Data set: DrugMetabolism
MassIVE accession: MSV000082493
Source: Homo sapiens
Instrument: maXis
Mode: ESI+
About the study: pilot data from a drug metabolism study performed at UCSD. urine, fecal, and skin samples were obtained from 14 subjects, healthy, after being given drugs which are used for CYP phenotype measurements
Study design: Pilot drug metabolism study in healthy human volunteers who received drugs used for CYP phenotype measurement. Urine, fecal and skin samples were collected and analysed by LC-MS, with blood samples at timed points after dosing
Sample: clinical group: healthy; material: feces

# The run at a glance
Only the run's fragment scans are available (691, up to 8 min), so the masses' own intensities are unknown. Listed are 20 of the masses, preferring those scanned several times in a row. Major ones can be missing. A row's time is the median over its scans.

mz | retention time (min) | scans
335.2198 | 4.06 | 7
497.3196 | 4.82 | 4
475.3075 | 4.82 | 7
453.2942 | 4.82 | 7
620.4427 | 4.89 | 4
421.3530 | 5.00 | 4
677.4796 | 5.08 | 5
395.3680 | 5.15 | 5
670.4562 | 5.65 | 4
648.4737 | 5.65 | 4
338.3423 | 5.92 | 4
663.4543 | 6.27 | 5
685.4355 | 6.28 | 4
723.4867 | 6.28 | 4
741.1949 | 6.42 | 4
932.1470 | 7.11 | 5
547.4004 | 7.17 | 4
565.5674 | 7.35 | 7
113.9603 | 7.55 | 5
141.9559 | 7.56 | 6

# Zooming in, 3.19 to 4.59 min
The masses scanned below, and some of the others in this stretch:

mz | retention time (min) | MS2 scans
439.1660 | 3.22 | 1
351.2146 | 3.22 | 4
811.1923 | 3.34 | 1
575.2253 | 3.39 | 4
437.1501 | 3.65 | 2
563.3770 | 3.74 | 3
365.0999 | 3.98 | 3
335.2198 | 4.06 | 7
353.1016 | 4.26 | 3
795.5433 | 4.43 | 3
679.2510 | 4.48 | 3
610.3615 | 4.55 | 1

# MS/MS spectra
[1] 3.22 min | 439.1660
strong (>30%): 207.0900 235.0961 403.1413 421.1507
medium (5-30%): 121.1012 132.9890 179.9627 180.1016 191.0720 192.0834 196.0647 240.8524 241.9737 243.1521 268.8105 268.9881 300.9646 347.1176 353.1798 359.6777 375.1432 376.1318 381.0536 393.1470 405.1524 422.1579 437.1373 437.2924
Likely formula C22H23ClN6O2 ([M+H]+, ion C22H24ClN6O2+).
Peaks:
  m/z 121.1012 C9H13+
  m/z 376.1318 C21H19ClN5+ loss of CH5NO2
  m/z 403.1413 C22H20ClN6+ loss of 2 H2O
  m/z 421.1507 C22H22ClN6O+ loss of H2O

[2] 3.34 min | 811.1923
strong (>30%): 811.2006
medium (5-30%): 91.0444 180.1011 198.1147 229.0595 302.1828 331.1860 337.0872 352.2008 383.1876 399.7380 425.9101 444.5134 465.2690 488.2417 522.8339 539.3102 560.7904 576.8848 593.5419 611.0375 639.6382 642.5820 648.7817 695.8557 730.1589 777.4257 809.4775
Tentative composition C42H31N6O12+. A better scan would help confirm this.

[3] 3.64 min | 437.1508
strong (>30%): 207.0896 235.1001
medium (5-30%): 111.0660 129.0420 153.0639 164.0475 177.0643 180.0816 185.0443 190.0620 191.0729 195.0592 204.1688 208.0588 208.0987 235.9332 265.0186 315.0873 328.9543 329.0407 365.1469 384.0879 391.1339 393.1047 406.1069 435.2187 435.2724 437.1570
[M+H]+ of C22H21ClN6O2; best candidate, uncertain: Losartan carboxylic acid, CCCCc1nc(Cl)c(C(=O)O)n1Cc1ccc(-c2ccccc2-c2nn[nH]n2)cc1. Likely class: Azoles.
Peaks:
  m/z 111.0660 C4H7N4+
  m/z 180.0816 C13H10N+
  m/z 185.0443 C9H5N4O+
  m/z 235.1001 C13H16ClN2+
  m/z 406.1069 C21H17ClN5O2+ loss of CH5N
Chance of each structure for C22H21ClN6O2 [M+H]+:
  Losartan carboxylic acid, CCCCc1nc(Cl)c(C(=O)O)n1Cc1ccc(-c2ccccc2-c2nn[nH]n2)cc1 (56%)
  something else (44%)

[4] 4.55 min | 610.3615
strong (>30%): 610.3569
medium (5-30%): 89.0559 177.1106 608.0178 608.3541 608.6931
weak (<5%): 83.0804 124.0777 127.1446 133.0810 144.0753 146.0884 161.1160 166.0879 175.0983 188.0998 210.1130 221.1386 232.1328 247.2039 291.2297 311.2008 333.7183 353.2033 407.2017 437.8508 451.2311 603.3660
Tentative composition C33H48N5O6+. This ion alone may not settle the call.

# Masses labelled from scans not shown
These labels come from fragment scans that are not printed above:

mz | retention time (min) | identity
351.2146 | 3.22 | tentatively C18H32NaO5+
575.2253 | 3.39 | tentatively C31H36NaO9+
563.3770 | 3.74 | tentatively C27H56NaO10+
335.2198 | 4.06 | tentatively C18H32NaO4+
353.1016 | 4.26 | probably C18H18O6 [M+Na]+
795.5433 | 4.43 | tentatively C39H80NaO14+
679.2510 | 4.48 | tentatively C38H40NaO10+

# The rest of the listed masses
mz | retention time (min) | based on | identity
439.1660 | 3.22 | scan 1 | probably C22H23ClN6O2 [M+H]+
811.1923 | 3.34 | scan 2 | tentatively C42H31N6O12+
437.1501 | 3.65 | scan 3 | tentatively Losartan carboxylic acid, C22H21ClN6O2 [M+H]+
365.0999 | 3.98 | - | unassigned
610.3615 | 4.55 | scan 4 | tentatively C33H48N5O6+